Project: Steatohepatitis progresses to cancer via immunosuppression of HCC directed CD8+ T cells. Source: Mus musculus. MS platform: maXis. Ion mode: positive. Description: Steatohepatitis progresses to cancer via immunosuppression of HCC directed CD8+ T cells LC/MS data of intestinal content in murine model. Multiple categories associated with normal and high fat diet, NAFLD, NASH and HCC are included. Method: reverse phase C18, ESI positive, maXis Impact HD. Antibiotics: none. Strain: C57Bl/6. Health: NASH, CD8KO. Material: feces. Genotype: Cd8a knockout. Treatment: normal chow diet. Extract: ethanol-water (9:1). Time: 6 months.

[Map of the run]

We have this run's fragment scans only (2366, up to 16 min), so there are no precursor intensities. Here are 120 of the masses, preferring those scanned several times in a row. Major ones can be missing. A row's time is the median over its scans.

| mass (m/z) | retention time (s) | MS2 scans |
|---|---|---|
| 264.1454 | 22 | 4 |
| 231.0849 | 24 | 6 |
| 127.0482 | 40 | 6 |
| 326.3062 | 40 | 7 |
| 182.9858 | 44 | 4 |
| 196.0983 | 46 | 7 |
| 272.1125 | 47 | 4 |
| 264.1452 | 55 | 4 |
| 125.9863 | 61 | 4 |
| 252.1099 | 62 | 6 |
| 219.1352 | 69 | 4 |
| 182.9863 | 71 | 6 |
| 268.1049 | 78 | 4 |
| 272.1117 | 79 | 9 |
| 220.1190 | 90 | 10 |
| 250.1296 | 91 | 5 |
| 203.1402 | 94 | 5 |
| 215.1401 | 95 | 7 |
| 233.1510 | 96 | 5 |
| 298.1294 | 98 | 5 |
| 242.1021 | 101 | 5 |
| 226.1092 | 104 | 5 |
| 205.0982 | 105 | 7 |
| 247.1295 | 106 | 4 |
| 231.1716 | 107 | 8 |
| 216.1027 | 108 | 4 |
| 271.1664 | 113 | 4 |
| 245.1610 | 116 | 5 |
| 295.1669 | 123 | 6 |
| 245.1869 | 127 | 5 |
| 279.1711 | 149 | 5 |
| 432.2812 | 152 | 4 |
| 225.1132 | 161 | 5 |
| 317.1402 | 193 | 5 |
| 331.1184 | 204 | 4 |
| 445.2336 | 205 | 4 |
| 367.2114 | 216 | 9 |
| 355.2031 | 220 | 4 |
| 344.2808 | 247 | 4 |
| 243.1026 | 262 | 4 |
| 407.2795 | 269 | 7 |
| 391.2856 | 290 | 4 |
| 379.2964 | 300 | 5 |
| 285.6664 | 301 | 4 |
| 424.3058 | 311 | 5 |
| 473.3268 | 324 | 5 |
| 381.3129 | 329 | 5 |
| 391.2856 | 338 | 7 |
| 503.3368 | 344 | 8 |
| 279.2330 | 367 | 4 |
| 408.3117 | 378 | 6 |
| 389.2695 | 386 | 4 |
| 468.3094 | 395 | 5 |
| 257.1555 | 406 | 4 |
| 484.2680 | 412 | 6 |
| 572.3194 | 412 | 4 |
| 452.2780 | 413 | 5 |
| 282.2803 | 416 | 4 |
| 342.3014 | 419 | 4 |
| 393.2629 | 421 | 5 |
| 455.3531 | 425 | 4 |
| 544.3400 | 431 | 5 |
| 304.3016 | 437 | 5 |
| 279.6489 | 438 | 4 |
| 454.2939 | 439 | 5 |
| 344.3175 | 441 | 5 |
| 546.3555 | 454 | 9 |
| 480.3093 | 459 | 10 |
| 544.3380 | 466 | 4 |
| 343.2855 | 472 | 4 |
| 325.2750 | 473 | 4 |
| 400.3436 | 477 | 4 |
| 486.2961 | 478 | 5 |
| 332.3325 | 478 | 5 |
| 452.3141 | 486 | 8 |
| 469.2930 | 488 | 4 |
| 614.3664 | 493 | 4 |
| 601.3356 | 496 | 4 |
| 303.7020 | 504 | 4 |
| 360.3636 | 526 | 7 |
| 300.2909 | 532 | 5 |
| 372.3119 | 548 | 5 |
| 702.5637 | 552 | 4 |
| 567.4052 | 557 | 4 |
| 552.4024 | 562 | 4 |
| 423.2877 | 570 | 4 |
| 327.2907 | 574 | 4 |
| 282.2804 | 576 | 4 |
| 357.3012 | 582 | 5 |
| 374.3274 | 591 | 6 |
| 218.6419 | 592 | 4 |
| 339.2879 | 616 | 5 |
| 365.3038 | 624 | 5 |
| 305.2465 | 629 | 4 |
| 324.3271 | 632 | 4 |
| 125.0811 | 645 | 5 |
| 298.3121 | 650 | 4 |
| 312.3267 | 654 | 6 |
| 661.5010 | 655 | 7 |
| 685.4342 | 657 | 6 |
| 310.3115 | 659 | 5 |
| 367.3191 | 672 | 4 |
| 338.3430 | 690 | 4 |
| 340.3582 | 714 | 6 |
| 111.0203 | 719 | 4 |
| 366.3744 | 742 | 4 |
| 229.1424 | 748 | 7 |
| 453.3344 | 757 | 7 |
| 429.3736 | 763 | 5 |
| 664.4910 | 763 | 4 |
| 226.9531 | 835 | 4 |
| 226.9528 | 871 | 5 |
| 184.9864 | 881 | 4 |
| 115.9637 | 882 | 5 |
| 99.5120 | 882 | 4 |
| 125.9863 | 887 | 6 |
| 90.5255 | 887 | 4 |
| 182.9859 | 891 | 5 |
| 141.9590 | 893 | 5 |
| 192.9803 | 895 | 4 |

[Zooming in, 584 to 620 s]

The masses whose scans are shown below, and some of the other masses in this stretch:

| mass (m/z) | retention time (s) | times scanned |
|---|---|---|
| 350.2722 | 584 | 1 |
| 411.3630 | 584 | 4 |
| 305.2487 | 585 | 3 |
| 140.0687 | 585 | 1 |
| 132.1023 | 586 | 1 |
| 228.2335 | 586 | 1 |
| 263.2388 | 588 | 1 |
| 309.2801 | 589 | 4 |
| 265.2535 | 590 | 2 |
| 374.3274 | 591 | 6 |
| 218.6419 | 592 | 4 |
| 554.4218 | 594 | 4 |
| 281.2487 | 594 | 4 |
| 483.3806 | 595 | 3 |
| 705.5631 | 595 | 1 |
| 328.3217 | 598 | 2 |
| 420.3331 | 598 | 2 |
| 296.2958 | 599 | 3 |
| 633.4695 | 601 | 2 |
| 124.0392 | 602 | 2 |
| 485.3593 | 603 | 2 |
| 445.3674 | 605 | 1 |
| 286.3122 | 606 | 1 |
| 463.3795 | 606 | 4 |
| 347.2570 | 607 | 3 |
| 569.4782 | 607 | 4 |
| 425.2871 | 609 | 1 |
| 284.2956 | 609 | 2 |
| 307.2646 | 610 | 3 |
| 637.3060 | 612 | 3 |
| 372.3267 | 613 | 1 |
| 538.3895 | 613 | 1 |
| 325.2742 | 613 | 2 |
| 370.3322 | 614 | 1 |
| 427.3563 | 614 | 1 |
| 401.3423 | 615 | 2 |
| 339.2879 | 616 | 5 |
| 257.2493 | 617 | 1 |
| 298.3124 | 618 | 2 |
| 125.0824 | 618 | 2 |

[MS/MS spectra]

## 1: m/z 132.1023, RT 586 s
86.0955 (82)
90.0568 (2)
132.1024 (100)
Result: Best ion formula, uncertain: C6H14NO2+. A better scan would help confirm this.

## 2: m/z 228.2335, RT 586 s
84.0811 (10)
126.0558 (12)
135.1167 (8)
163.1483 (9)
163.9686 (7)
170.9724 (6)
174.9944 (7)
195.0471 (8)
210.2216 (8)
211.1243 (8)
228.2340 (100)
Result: Best ion formula, uncertain: C14H30NO+. A better scan would help confirm this.

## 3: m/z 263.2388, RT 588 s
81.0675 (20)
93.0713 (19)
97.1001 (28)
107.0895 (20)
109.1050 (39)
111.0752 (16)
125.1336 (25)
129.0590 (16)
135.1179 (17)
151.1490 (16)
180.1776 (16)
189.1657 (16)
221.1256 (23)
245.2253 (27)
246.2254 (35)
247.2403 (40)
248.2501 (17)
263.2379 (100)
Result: Composition C18H31O+; not identified further. A better scan would help confirm this.

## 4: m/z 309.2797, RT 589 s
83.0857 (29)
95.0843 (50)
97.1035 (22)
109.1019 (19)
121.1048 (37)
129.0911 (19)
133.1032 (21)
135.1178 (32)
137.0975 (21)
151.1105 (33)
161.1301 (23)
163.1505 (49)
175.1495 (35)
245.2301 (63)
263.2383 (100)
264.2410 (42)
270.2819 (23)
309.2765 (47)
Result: Fragments: 263.2383 C18H31O+, 135.1178 C10H15+. C20H37O2+; most likely C20H36O2 as [M+H]+. No structure assigned. Much of the strong signal is not assigned to this ion.

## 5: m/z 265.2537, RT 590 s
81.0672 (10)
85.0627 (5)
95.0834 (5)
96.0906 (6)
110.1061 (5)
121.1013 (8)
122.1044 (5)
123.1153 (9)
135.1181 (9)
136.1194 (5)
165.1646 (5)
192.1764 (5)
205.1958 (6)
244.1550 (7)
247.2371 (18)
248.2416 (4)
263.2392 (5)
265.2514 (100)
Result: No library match. No formula scored well. Fragments with one fitting formula: 165.1646 C12H21+, 135.1181 C10H15+, 121.1013 C9H13+.

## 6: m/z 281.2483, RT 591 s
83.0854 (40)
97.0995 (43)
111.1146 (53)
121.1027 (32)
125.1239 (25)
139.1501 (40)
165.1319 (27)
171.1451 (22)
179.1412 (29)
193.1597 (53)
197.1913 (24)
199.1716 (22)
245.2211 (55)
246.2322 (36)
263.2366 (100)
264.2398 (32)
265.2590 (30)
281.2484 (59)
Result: Fragment formulas: 263.2366 C18H31O+, 193.1597 C13H21O+. Tentatively the lipid FA 18:2 (C18H32O2, [M+H]+). Much of the strong signal is not assigned to this ion.

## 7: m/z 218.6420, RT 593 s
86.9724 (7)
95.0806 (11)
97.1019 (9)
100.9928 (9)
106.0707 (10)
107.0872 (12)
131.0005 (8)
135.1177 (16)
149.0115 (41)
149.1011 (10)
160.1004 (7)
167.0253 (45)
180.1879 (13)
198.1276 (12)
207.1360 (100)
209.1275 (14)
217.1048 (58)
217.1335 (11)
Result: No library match. No formula scored well.

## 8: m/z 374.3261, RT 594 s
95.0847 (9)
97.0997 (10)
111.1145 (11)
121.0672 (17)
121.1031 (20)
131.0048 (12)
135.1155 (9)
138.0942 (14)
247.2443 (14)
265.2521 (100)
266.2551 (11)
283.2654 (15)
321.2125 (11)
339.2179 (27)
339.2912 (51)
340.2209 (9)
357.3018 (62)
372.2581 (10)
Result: C21H44NO4+; most likely C21H40O4 as [M+NH4]+. No structure assigned. Confidence 0.92. Class: Glycerolipids. A better scan would help confirm this.

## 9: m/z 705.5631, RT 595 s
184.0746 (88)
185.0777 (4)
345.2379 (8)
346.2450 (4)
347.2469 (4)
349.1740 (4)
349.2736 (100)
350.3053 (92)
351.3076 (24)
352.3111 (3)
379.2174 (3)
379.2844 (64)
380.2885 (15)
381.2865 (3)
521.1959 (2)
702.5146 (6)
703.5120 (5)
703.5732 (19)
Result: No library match. Formula candidates: C38H77N2O9+, score 0.11.

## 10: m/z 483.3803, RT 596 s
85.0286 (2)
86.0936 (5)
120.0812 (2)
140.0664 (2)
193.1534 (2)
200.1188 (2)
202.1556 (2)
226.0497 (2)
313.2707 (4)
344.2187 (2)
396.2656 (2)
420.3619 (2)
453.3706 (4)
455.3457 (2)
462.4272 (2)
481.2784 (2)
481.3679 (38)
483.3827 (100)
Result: Composition C30H52NaO3+; not identified further. A better scan would help confirm this.

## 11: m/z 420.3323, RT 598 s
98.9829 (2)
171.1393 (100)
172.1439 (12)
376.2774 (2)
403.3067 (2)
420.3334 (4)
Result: Likely Triethylene glycol bis(2-ethylhexanoate), CCCCC(CC)C(=O)OCCOCCOCCOC(=O)C(CC)CCCC or a close isomer (C22H42O6, [M+NH4]+). A better scan would help confirm this. Confidence 0.70.
Ranked candidates for C22H42O6 [M+NH4]+:
0.33 Triethylene glycol bis(2-ethylhexanoate), CCCCC(CC)C(=O)OCCOCCOCCOC(=O)C(CC)CCCC
0.67 not listed

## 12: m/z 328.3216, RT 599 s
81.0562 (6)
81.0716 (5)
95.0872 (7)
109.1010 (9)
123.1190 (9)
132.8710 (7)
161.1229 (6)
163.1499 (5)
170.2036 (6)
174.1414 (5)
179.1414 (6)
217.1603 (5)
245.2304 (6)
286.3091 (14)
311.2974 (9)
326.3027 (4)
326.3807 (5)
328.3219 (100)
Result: Composition C20H42NO2+; not identified further. A better scan would help confirm this.

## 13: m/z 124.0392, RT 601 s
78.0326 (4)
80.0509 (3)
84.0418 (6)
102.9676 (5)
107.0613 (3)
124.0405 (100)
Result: Best ion formula, uncertain: C6H6NO2+. A better scan would help confirm this.

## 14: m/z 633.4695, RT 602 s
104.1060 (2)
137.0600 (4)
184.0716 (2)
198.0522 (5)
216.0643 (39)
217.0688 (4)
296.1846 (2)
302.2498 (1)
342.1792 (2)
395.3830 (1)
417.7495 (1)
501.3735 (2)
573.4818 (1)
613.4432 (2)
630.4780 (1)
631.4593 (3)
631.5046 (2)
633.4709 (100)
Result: Best ion formula, uncertain: C36H66NaO7+. This ion alone may not settle the call. Confidence 0.71.

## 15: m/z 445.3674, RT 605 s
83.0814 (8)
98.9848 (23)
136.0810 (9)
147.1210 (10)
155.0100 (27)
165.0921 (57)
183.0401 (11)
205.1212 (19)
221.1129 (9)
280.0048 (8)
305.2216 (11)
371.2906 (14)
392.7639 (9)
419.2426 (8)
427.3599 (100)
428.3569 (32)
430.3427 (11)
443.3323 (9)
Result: Fragments: 427.3599 C29H47O2+, 165.0921 C10H13O2+. Composition C29H49O3+; not identified further.

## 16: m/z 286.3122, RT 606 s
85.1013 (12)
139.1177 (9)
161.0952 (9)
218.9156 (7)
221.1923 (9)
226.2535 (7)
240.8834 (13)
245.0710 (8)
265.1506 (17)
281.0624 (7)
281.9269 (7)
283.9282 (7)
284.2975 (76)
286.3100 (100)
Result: Best ion formula, uncertain: C18H40NO+. A better scan would help confirm this.

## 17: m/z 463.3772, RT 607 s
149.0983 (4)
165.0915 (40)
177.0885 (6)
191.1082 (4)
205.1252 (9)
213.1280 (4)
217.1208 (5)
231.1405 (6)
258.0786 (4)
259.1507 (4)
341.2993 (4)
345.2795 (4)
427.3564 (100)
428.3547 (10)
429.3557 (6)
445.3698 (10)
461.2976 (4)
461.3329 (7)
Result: Composition C29H51O4+; not identified further. A better scan would help confirm this. Confidence 0.91.

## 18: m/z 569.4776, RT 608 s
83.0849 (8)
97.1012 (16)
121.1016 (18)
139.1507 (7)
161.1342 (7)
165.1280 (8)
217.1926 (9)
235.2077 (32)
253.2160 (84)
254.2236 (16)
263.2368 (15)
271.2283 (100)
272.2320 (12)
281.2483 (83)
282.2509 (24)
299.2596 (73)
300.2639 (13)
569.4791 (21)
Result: Assigned ions: 281.2483 C18H33O2+, 271.2283 C16H31O3+, 253.2160 C16H29O2+. Best ion formula, uncertain: C34H65O6+. Confidence 0.69.

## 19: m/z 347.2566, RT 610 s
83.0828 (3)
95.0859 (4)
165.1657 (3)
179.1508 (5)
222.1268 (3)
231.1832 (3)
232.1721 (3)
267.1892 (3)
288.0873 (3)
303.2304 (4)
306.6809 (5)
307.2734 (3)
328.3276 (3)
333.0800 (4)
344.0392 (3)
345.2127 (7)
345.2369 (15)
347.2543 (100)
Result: Best ion formula, uncertain: C20H36NaO3+. A better scan would help confirm this.

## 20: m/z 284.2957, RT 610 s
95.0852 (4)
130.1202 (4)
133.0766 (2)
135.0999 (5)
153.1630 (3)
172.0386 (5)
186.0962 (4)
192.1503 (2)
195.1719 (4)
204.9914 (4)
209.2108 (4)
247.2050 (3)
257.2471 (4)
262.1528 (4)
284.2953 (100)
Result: Composition C18H38NO+; not identified further.

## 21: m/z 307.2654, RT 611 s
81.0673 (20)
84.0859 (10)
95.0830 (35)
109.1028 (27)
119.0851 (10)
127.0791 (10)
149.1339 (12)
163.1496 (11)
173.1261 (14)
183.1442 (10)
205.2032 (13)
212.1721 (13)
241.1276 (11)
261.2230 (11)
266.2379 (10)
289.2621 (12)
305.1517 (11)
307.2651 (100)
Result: Peaks explained: 261.2230 C18H29O+, 163.1496 C12H19+, 149.1339 C11H17+, 119.0851 C9H11+. Best ion formula, uncertain: C20H35O2+.

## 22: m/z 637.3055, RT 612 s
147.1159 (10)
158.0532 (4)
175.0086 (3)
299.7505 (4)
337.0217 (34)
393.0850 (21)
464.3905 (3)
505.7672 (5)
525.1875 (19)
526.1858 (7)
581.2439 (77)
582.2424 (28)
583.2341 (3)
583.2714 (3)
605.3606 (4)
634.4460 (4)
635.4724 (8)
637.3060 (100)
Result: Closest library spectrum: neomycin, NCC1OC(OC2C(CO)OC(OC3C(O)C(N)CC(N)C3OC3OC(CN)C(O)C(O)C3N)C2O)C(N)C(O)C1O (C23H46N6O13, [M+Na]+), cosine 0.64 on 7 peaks; too weak to name it. No formula scored well. Precursor loses C4H8 to 581.2439.

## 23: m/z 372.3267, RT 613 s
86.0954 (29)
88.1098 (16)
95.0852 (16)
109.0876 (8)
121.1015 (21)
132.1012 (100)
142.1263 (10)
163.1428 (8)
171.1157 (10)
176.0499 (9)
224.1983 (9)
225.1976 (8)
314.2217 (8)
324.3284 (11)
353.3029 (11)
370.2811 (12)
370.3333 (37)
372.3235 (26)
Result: Best ion formula, uncertain: C25H42NO+. A better scan would help confirm this. Much of the strong signal is not assigned to this ion.

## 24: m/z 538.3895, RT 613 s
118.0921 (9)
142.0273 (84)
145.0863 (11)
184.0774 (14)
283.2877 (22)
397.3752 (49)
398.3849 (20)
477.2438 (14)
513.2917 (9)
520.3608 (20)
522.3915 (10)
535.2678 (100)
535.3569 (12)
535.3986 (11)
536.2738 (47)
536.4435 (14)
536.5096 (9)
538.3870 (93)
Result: Best ion formula, uncertain: C27H57NO7P+. A better scan would help confirm this.

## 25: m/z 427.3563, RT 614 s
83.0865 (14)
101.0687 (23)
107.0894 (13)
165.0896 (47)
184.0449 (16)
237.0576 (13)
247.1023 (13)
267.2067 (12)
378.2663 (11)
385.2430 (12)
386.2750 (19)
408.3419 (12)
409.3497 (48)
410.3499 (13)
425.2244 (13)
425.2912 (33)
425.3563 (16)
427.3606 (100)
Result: Best ion formula, uncertain: C29H47O2+. A better scan would help confirm this.

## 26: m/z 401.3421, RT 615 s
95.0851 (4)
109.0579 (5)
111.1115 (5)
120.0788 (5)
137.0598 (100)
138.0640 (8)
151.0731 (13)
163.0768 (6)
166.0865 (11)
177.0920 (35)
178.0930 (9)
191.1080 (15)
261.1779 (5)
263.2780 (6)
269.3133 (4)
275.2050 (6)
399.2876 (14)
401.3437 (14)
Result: Fragments: 177.0920 C11H13O2+, 137.0598 C8H9O2+. C27H45O2+; most likely C27H44O2 as [M+H]+. No structure assigned. Confidence 0.84.
Ranked candidates for C27H44O2 [M+H]+:
0.20 CC(=CCCC1(C)CCc2cc(O)cc(C)c2O1)CCCC(C)CCCC(C)C
0.18 CC(=CCCC(C)CCCC1(C)CCc2cc(O)cc(C)c2O1)CCCC(C)C
0.13 CC(C)=CCCC(C)CCCC(C)CCCC1(C)CCc2cc(O)cc(C)c2O1
0.08 Cc1cc(O)cc2c1OC(C)(C=CCC(C)CCCC(C)CCCC(C)C)CC2
0.41 not listed

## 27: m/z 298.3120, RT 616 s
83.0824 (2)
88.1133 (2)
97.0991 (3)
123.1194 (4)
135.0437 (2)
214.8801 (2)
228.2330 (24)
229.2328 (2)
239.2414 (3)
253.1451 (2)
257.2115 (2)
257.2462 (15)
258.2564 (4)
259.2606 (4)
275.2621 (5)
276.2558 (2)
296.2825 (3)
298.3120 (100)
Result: Fragments: 228.2330 C14H30NO+, 88.1133 C5H14N+. Best ion formula, uncertain: C19H40NO+.

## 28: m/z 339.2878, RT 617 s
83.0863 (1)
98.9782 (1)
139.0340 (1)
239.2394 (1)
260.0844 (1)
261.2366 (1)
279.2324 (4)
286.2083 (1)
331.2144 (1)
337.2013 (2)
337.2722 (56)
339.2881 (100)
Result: Best ion formula, uncertain: C21H39O3+. A better scan would help confirm this.

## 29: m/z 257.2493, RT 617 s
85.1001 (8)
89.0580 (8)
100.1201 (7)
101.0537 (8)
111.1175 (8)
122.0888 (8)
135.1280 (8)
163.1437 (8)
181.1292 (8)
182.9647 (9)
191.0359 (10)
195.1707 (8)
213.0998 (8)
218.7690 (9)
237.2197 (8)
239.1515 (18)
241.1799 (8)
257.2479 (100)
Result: Composition C16H33O2+; not identified further. A better scan would help confirm this.

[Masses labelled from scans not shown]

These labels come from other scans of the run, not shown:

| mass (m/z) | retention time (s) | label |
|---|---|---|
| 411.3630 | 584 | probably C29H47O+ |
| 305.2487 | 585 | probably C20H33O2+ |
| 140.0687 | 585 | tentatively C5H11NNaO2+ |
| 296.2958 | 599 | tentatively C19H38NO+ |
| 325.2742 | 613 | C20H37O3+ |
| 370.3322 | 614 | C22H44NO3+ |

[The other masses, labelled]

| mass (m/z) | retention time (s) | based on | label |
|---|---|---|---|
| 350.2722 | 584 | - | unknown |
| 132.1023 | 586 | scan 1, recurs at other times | tentatively C6H14NO2+ (perhaps background, or a peak's tail) |
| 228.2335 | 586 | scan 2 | tentatively C14H30NO+ |
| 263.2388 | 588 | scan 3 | probably C18H31O+ |
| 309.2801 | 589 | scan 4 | probably C20H36O2 [M+H]+ (the spectrum may be mixed) |
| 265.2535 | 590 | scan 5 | unknown |
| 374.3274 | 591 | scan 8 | probably C21H40O4 [M+NH4]+ |
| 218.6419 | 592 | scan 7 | unknown |
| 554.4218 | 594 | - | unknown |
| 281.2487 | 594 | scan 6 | tentatively FA 18:2, C18H32O2 [M+H]+ (the spectrum may be mixed) |
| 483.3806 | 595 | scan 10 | probably C30H52NaO3+ |
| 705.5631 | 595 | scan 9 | unknown |
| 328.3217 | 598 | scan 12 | probably C20H42NO2+ |
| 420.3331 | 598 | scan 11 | likely Triethylene glycol bis(2-ethylhexanoate) or an isomer, C22H42O6 [M+NH4]+, usually a lab contaminant |
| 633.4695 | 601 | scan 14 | tentatively C36H66NaO7+ |
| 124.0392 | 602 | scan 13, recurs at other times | tentatively C6H6NO2+ (perhaps background, or a peak's tail) |
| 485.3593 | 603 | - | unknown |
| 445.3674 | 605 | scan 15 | probably C29H49O3+ |
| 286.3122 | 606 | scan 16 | tentatively C18H40NO+ |
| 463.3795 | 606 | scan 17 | probably C29H51O4+ |
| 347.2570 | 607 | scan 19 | tentatively C20H36NaO3+ |
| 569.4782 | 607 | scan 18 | tentatively C34H65O6+ |
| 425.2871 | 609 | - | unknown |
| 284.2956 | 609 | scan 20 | probably C18H38NO+ |
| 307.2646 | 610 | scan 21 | tentatively C20H35O2+ |
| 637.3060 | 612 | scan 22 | unknown |
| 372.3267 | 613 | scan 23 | tentatively C25H42NO+ (the spectrum may be mixed) |
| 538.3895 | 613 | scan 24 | tentatively C27H57NO7P+ |
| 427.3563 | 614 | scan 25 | tentatively C29H47O2+ |
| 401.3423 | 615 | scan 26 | probably C27H44O2 [M+H]+ |
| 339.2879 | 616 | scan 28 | tentatively C21H39O3+ |
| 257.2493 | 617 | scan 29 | probably C16H33O2+ |
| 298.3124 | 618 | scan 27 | tentatively C19H40NO+ |
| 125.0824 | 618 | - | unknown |